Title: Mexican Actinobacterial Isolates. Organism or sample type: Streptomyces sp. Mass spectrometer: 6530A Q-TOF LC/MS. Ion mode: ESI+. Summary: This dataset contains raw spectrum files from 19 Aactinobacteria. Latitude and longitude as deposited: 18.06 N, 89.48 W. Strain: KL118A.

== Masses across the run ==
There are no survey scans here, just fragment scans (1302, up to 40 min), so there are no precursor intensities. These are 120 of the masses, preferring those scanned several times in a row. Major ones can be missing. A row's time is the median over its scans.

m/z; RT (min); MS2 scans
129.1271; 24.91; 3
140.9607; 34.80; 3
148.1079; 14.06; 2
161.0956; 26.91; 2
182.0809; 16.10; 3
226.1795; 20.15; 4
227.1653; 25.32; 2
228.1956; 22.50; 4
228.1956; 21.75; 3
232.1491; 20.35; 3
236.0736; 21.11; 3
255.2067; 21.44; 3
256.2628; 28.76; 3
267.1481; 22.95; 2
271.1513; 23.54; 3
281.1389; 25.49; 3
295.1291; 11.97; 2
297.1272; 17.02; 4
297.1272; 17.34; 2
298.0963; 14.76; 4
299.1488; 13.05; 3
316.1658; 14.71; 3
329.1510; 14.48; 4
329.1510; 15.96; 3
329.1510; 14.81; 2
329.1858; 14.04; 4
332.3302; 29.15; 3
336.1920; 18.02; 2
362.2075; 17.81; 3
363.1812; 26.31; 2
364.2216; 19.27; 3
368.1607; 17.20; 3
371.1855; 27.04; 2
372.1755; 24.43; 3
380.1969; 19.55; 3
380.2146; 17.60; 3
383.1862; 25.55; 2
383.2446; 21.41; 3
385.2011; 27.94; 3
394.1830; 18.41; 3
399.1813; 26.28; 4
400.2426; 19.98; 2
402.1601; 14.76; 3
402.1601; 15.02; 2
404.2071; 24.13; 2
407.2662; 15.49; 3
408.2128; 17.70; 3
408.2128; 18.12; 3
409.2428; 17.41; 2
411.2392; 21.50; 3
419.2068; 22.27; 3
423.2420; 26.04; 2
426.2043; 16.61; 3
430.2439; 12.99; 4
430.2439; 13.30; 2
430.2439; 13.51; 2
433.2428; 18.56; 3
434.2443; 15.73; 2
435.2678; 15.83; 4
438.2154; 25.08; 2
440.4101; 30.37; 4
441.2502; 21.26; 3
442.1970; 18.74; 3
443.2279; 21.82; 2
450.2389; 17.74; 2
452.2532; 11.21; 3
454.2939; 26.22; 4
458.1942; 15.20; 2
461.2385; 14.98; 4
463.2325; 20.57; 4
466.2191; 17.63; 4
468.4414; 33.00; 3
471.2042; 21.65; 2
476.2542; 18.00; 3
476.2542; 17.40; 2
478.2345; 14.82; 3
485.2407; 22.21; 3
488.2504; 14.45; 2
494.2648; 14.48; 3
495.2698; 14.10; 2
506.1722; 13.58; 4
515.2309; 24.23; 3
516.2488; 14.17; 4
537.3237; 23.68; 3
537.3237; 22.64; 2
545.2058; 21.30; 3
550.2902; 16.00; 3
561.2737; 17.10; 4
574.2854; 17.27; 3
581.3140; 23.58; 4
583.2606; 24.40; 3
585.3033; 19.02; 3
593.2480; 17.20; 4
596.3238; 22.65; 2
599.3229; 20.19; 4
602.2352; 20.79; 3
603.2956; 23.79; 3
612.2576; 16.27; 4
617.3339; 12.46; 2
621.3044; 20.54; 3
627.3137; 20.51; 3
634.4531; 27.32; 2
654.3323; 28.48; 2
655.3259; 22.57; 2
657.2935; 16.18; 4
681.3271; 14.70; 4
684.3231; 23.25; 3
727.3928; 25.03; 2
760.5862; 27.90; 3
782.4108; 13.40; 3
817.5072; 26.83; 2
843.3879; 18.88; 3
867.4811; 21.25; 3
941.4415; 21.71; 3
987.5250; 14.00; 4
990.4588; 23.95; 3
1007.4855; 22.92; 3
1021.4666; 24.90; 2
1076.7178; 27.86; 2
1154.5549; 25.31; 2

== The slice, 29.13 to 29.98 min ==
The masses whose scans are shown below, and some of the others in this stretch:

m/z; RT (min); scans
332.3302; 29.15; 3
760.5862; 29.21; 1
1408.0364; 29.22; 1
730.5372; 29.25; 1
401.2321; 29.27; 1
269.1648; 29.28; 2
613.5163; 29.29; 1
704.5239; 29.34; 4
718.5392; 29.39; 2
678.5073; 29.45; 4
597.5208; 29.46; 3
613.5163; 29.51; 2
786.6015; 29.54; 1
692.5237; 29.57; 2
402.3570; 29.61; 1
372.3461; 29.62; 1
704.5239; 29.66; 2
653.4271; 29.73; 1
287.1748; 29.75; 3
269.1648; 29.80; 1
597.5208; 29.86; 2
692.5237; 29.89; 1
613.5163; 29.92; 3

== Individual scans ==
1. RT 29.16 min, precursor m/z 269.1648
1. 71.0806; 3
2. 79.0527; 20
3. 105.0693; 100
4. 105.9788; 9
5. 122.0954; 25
Tentatively 1,3-Diphenethylurea, O=C(NCCc1ccccc1)NCCc1ccccc1 or a related isomer (C17H20N2O, [M+H]+). Class: Benzene and substituted derivatives.
Possible structures for C17H20N2O [M+H]+ (probability):
1,3-Diphenethylurea, O=C(NCCc1ccccc1)NCCc1ccccc1, p=27%
not listed, p=73%
Assigned peaks:
m/z 79.0527 C6H7+
m/z 105.0693 C8H9+
m/z 122.0954 C8H12N+

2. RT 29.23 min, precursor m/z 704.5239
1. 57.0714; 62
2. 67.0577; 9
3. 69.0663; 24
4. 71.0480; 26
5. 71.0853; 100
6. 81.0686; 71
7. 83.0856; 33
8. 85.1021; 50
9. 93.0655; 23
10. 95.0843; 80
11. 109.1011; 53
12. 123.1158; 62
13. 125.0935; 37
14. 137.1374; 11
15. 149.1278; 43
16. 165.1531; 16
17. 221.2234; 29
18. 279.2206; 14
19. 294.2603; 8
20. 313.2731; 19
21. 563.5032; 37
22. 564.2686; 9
phosphatidylethanolamine; PE 33:1; C38H74NO8P; [M+H]+. Only the total of carbons and double bonds is known.
Assigned peaks:
m/z 57.0714 C4H9+
m/z 71.0480 C4H7O+
m/z 71.0853 C5H11+
m/z 81.0686 C6H9+
m/z 83.0856 C6H11+
m/z 85.1021 C6H13+
m/z 95.0843 C7H11+
m/z 109.1011 C8H13+
m/z 123.1158 C9H15+
m/z 125.0935 C8H13O+
m/z 221.2234 C16H29+
m/z 313.2731 C19H37O3+
m/z 563.5032 C36H67O4+

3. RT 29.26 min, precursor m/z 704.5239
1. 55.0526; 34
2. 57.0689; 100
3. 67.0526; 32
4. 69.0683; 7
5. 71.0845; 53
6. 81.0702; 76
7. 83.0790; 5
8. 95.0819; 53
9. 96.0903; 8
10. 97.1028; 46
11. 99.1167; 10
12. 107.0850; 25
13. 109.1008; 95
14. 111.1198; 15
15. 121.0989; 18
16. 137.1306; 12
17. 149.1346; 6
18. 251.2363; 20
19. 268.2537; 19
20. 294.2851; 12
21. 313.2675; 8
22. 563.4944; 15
Level 3: related to PE 34:1, with -CH2 (-14.0157 Da). Formula C38H74NO8P, [M+H]+. The scaffold is a hypothesis.
Assigned peaks:
m/z 55.0526 C4H7+
m/z 57.0689 C4H9+
m/z 67.0526 C5H7+
m/z 69.0683 C5H9+
m/z 71.0845 C5H11+
m/z 81.0702 C6H9+
m/z 107.0850 C8H11+
m/z 109.1008 C8H13+
m/z 121.0989 C9H13+
m/z 137.1306 C10H17+
m/z 251.2363 C17H31O+

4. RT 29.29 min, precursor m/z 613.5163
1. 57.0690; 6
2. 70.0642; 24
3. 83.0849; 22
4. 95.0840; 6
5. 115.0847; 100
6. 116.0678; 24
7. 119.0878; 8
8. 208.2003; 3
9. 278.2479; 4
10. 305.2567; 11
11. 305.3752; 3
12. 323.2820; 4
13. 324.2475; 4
The ion is C35H69N2O6+. Class: Carboxylic acids and derivatives.
Assigned peaks:
m/z 57.0690 C4H9+
m/z 70.0642 C4H8N+
m/z 83.0849 C6H11+
m/z 95.0840 C7H11+
m/z 115.0847 C5H11N2O+
m/z 305.2567 C19H33N2O+
m/z 324.2475 C19H34NO3+

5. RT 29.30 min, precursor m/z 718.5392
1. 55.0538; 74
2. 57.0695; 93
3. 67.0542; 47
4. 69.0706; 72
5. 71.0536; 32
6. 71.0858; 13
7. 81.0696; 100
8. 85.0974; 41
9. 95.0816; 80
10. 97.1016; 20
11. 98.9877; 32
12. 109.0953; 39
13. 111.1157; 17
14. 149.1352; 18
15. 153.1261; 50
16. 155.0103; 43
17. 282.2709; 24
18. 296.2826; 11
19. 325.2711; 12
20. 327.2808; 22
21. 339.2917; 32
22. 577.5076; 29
The ion is C39H77NO8P+. Class: Glycerophospholipids.
Assigned peaks:
m/z 55.0538 C4H7+
m/z 57.0695 C4H9+
m/z 67.0542 C5H7+
m/z 69.0706 C5H9+
m/z 71.0858 C5H11+
m/z 81.0696 C6H9+
m/z 97.1016 C7H13+
m/z 111.1157 C8H15+
m/z 153.1261 C10H17O+
m/z 325.2711 C20H37O3+

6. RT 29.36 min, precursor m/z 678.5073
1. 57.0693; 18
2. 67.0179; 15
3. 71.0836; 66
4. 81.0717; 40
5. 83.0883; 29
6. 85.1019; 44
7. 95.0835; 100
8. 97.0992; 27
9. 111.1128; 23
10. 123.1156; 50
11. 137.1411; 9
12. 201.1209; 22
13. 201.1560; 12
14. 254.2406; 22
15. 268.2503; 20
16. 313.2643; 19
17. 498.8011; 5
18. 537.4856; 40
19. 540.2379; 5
Level 3: PE 31:0 | C36H72NO8P | [M+H]+.
Assigned peaks:
m/z 57.0693 C4H9+
m/z 67.0179 C4H3O+
m/z 71.0836 C5H11+
m/z 85.1019 C6H13+
m/z 95.0835 C7H11+
m/z 97.0992 C7H13+
m/z 123.1156 C9H15+
m/z 537.4856 C34H65O4+

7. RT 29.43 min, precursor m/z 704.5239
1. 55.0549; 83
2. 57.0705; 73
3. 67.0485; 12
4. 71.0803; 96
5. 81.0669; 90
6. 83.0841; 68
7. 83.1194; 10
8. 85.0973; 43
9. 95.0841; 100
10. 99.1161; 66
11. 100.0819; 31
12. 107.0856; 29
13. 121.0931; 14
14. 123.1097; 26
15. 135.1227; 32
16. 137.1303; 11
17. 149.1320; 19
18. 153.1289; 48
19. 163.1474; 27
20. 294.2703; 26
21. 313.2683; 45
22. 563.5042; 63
[M+H]+ of PE 33:1, C38H74NO8P (rule-based lipid annotation).
Assigned peaks:
m/z 55.0549 C4H7+
m/z 57.0705 C4H9+
m/z 83.0841 C6H11+
m/z 95.0841 C7H11+
m/z 99.1161 C7H15+
m/z 107.0856 C8H11+
m/z 137.1303 C10H17+
m/z 149.1320 C11H17+
m/z 163.1474 C12H19+
m/z 313.2683 C19H37O3+
m/z 563.5042 C36H67O4+

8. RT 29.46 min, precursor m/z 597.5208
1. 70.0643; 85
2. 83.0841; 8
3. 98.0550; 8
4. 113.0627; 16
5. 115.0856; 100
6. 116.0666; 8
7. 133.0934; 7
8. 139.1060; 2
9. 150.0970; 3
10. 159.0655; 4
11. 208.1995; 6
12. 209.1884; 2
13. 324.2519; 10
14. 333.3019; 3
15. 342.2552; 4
Likely formula C35H68N2O5 ([M+H]+, ion C35H69N2O5+). Class: Carboxylic acids and derivatives.
Possible structures for C35H68N2O5 [M+H]+ (probability):
CCCCCCCCCCCCCCCC(=O)OC(CCCCCCCCCCC)CC(=O)NC(CCCN)C(=O)O (in silico), p=17%
CCCCCCCCCCCCCCCC(=O)OC(CCCCCC)CCCCCCC(=O)NC(CCCN)C(=O)O, p=13%
not listed, p=70%
Assigned peaks:
m/z 70.0643 C4H8N+
m/z 83.0841 C6H11+
m/z 115.0856 C5H11N2O+
m/z 159.0655 C7H11O4+
m/z 324.2519 C19H34NO3+

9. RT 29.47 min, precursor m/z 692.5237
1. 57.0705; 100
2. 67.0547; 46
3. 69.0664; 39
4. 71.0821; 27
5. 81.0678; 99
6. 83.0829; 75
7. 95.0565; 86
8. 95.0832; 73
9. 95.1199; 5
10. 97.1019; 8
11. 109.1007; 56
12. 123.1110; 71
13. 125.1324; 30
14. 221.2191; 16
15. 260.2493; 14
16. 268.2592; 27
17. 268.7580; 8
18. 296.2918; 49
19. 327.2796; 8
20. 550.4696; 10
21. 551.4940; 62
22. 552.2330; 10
phosphatidylethanolamine; PE 32:0; C37H74NO8P; [M+H]+.
Assigned peaks:
m/z 57.0705 C4H9+
m/z 67.0547 C5H7+
m/z 81.0678 C6H9+
m/z 95.0832 C7H11+
m/z 97.1019 C7H13+
m/z 109.1007 C8H13+
m/z 125.1324 C9H17+
m/z 268.2592 C17H34NO+
m/z 296.2918 C19H38NO+

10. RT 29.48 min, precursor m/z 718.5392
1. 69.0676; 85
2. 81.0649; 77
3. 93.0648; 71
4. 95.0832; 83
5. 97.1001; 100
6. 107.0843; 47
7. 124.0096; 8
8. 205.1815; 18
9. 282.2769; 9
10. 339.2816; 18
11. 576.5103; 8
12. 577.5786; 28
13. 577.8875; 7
The ion is C39H77NO8P+.
Assigned peaks:
m/z 69.0676 C5H9+
m/z 95.0832 C7H11+
m/z 97.1001 C7H13+
m/z 107.0843 C8H11+
m/z 282.2769 C18H36NO+

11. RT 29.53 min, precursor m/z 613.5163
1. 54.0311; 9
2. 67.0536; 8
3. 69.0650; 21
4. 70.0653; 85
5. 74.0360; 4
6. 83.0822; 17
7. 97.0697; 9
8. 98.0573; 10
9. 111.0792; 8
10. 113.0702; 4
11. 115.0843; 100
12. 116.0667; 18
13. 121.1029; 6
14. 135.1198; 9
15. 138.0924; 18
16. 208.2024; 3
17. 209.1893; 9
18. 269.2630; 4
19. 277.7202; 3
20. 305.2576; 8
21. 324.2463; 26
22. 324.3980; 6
The ion is C35H69N2O6+. Class: Carboxylic acids and derivatives.
Assigned peaks:
m/z 67.0536 C5H7+
m/z 70.0653 C4H8N+
m/z 111.0792 C7H11O+
m/z 115.0843 C5H11N2O+
m/z 209.1893 C14H25O+
m/z 305.2576 C19H33N2O+

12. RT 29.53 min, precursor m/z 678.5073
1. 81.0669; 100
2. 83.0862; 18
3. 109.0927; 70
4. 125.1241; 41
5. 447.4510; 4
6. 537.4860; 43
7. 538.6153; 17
phosphatidylethanolamine; PE 31:0; C36H72NO8P; [M+H]+.
Assigned peaks:
m/z 83.0862 C6H11+
m/z 447.4510 C31H59O+
m/z 537.4860 C34H65O4+

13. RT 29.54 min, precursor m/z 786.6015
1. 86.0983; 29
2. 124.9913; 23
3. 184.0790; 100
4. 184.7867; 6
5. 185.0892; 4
Best ion formula, uncertain: C44H85NO8P+. Much of the strong signal is not assigned to this ion.

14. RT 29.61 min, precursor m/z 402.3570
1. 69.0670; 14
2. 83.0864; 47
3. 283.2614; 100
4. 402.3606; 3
Best ion formula, uncertain: C23H48NO4+.
Assigned peaks:
m/z 83.0864 C6H11+
m/z 283.2614 C18H35O2+

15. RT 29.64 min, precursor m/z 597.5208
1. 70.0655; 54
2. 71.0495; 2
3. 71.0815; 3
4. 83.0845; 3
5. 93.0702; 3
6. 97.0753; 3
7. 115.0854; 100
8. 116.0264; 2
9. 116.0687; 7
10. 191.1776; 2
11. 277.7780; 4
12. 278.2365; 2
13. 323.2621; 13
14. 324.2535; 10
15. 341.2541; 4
Likely formula C35H68N2O5 ([M+H]+, ion C35H69N2O5+). Class: Carboxylic acids and derivatives.
Possible structures for C35H68N2O5 [M+H]+ (probability):
CCCCCCCCCCCCCCCC(=O)OC(CCCCCCCCCCC)CC(=O)NC(CCCN)C(=O)O (in silico), p=17%
CCCCCCCCCCCCCCCC(=O)OC(CCCCCC)CCCCCCC(=O)NC(CCCN)C(=O)O, p=13%
not listed, p=70%
Assigned peaks:
m/z 70.0655 C4H8N+
m/z 115.0854 C5H11N2O+
m/z 116.0687 C5H10NO2+

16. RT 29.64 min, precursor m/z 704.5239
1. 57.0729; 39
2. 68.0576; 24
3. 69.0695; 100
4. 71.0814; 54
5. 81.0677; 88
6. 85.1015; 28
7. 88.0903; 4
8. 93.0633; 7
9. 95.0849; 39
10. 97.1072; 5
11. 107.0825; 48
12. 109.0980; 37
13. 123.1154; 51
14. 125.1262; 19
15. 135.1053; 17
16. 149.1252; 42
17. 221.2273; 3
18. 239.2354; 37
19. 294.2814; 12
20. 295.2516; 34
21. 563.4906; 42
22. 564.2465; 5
The ion is C38H75NO8P+. Class: Glycerophospholipids.
Assigned peaks:
m/z 69.0695 C5H9+
m/z 81.0677 C6H9+
m/z 85.1015 C6H13+
m/z 95.0849 C7H11+
m/z 123.1154 C9H15+
m/z 239.2354 C16H31O+

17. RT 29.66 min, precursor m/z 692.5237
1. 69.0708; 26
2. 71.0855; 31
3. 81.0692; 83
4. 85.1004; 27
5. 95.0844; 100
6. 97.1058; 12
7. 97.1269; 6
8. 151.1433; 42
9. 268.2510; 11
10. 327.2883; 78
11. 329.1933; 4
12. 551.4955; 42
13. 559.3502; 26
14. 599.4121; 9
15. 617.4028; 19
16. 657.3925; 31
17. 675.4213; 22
Lipid: PE 32:0 (C37H74NO8P, [M+H]+).
Assigned peaks:
m/z 69.0708 C5H9+
m/z 71.0855 C5H11+
m/z 81.0692 C6H9+
m/z 85.1004 C6H13+
m/z 95.0844 C7H11+
m/z 327.2883 C20H39O3+
m/z 551.4955 C35H67O4+

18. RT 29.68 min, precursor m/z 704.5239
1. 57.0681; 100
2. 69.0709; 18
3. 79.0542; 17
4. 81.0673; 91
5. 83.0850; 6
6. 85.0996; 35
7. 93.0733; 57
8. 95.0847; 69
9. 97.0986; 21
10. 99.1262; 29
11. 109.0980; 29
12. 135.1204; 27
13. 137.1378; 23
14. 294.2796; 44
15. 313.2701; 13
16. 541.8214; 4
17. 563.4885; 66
Likely formula C38H74NO8P ([M+H]+, ion C38H75NO8P+). Class: Glycerophospholipids.
Assigned peaks:
m/z 57.0681 C4H9+
m/z 69.0709 C5H9+
m/z 79.0542 C6H7+
m/z 83.0850 C6H11+
m/z 85.0996 C6H13+
m/z 95.0847 C7H11+
m/z 97.0986 C7H13+
m/z 294.2796 C19H36NO+
m/z 313.2701 C19H37O3+

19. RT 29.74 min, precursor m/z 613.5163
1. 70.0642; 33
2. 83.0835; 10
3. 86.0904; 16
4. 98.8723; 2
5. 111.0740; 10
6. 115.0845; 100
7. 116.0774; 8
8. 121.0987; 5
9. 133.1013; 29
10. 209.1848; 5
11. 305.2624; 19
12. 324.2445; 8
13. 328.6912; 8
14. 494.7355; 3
The ion is C35H69N2O6+. Class: Carboxylic acids and derivatives.
Assigned peaks:
m/z 70.0642 C4H8N+
m/z 83.0835 C6H11+
m/z 115.0845 C5H11N2O+
m/z 121.0987 C9H13+
m/z 133.1013 C10H13+

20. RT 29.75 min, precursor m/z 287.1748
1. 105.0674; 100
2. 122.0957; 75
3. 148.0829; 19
Best ion formula, uncertain: C17H23N2O2+. This ion alone may not settle the call.
Assigned peaks:
m/z 105.0674 C8H9+
m/z 122.0957 C8H12N+

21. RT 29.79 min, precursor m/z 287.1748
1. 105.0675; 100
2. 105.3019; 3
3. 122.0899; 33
Best ion formula, uncertain: C17H23N2O2+. This ion alone may not settle the call.
Assigned peaks:
m/z 105.0675 C8H9+

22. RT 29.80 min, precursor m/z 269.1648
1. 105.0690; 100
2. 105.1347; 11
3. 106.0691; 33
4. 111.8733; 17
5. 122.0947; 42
[M+H]+ of C17H20N2O, probably 1,3-Diphenethylurea, O=C(NCCc1ccccc1)NCCc1ccccc1. Class: Benzene and substituted derivatives.
Possible structures for C17H20N2O [M+H]+ (probability):
1,3-Diphenethylurea, O=C(NCCc1ccccc1)NCCc1ccccc1, p=81%
not listed, p=19%
Assigned peaks:
m/z 105.0690 C8H9+
m/z 122.0947 C8H12N+

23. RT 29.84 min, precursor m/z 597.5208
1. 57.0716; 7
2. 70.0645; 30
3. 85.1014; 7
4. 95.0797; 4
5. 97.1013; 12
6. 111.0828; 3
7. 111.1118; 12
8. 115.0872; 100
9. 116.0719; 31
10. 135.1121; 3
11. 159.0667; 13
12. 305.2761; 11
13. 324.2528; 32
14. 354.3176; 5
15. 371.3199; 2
Likely formula C35H68N2O5 ([M+H]+, ion C35H69N2O5+).
Possible structures for C35H68N2O5 [M+H]+ (probability):
CCCCCCCCCCCCCCCC(=O)OC(CCCCCCCCCCC)CC(=O)NC(CCCN)C(=O)O (in silico), p=17%
CCCCCCCCCCCCCCCC(=O)OC(CCCCCC)CCCCCCC(=O)NC(CCCN)C(=O)O, p=13%
not listed, p=70%
Assigned peaks:
m/z 70.0645 C4H8N+
m/z 85.1014 C6H13+
m/z 97.1013 C7H13+
m/z 115.0872 C5H11N2O+
m/z 305.2761 C16H37N2O3+
m/z 324.2528 C19H34NO3+

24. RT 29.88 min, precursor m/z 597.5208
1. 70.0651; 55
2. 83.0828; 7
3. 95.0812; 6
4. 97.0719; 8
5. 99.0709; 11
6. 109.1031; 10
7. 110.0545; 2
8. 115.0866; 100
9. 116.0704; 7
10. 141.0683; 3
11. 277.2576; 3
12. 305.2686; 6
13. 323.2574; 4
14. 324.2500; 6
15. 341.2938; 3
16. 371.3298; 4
Likely formula C35H68N2O5 ([M+H]+, ion C35H69N2O5+). Class: Carboxylic acids and derivatives.
Possible structures for C35H68N2O5 [M+H]+ (probability):
CCCCCCCCCCCCCCCC(=O)OC(CCCCCCCCCCC)CC(=O)NC(CCCN)C(=O)O (in silico), p=17%
CCCCCCCCCCCCCCCC(=O)OC(CCCCCC)CCCCCCC(=O)NC(CCCN)C(=O)O, p=13%
not listed, p=70%
Assigned peaks:
m/z 70.0651 C4H8N+
m/z 115.0866 C5H11N2O+
m/z 116.0704 C5H10NO2+
m/z 305.2686 C17H37O4+
m/z 324.2500 C19H34NO3+

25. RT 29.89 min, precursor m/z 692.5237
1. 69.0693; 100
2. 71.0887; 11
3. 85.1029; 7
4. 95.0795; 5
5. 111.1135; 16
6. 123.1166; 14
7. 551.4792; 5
The ion is C37H75NO8P+.
Assigned peaks:
m/z 69.0693 C5H9+
m/z 123.1166 C9H15+
m/z 551.4792 C31H68O5P+

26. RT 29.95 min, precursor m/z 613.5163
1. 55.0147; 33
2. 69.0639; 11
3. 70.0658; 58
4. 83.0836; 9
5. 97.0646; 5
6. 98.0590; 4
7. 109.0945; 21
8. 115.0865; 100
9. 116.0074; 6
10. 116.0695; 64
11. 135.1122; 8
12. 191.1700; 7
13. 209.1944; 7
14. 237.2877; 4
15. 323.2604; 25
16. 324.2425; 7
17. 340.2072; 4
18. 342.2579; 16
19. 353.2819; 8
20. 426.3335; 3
Likely formula C35H68N2O6 ([M+H]+, ion C35H69N2O6+).
Possible structures for C35H68N2O6 [M+H]+ (probability):
CCCCCCCCCCCCCC(O)CC(=O)OC(CCCCCCCCCCC)CC(=O)NC(CCCN)C(=O)O (in silico), p=13%
CC(C)CCCCCCCCCCC(O)CC(=O)OC(CCCCCCCCC(C)C)CC(=O)NC(CCCN)C(=O)O (in silico), p=7%
not listed, p=80%
Assigned peaks:
m/z 70.0658 C4H8N+
m/z 83.0836 C6H11+
m/z 97.0646 C6H9O+
m/z 98.0590 C5H8NO+
m/z 115.0865 C5H11N2O+
m/z 116.0695 C5H10NO2+
m/z 135.1122 C5H15N2O2+
m/z 342.2579 C19H36NO4+

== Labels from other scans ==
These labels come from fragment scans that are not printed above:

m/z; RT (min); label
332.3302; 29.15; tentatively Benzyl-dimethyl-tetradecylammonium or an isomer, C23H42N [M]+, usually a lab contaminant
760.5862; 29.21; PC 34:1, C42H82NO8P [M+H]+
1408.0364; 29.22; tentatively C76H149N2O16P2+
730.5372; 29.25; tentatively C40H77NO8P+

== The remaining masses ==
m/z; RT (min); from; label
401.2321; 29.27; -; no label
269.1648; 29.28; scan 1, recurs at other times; tentatively 1,3-Diphenethylurea or an isomer, C17H20N2O [M+H]+ (perhaps background, or a peak's tail)
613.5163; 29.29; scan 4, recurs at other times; C35H69N2O6+ (perhaps background, or a peak's tail)
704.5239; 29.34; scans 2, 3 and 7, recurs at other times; PE 33:1, C38H74NO8P [M+H]+ (perhaps background, or a peak's tail)
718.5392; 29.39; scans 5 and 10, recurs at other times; C39H77NO8P+ (perhaps background, or a peak's tail)
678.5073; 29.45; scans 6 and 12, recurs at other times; PE 31:0, C36H72NO8P [M+H]+ (perhaps background, or a peak's tail)
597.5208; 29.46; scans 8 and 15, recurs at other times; probably C35H68N2O5 [M+H]+ (perhaps background, or a peak's tail)
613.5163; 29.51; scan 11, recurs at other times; C35H69N2O6+ (perhaps background, or a peak's tail)
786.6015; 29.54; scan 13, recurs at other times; tentatively C44H85NO8P+ (the spectrum may be mixed) (perhaps background, or a peak's tail)
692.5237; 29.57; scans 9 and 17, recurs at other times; PE 32:0, C37H74NO8P [M+H]+ (perhaps background, or a peak's tail)
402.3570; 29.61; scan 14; tentatively C23H48NO4+
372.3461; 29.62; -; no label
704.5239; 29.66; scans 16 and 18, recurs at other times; probably C38H74NO8P [M+H]+ (perhaps background, or a peak's tail)
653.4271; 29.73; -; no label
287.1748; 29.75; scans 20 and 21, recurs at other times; tentatively C17H23N2O2+ (perhaps background, or a peak's tail)
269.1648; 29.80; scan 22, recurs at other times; likely 1,3-Diphenethylurea, C17H20N2O [M+H]+ (perhaps background, or a peak's tail)
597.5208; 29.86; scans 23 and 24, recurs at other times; probably C35H68N2O5 [M+H]+ (perhaps background, or a peak's tail)
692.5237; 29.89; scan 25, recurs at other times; C37H75NO8P+ (perhaps background, or a peak's tail)
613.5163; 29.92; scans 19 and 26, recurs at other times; probably C35H68N2O6 [M+H]+ (perhaps background, or a peak's tail)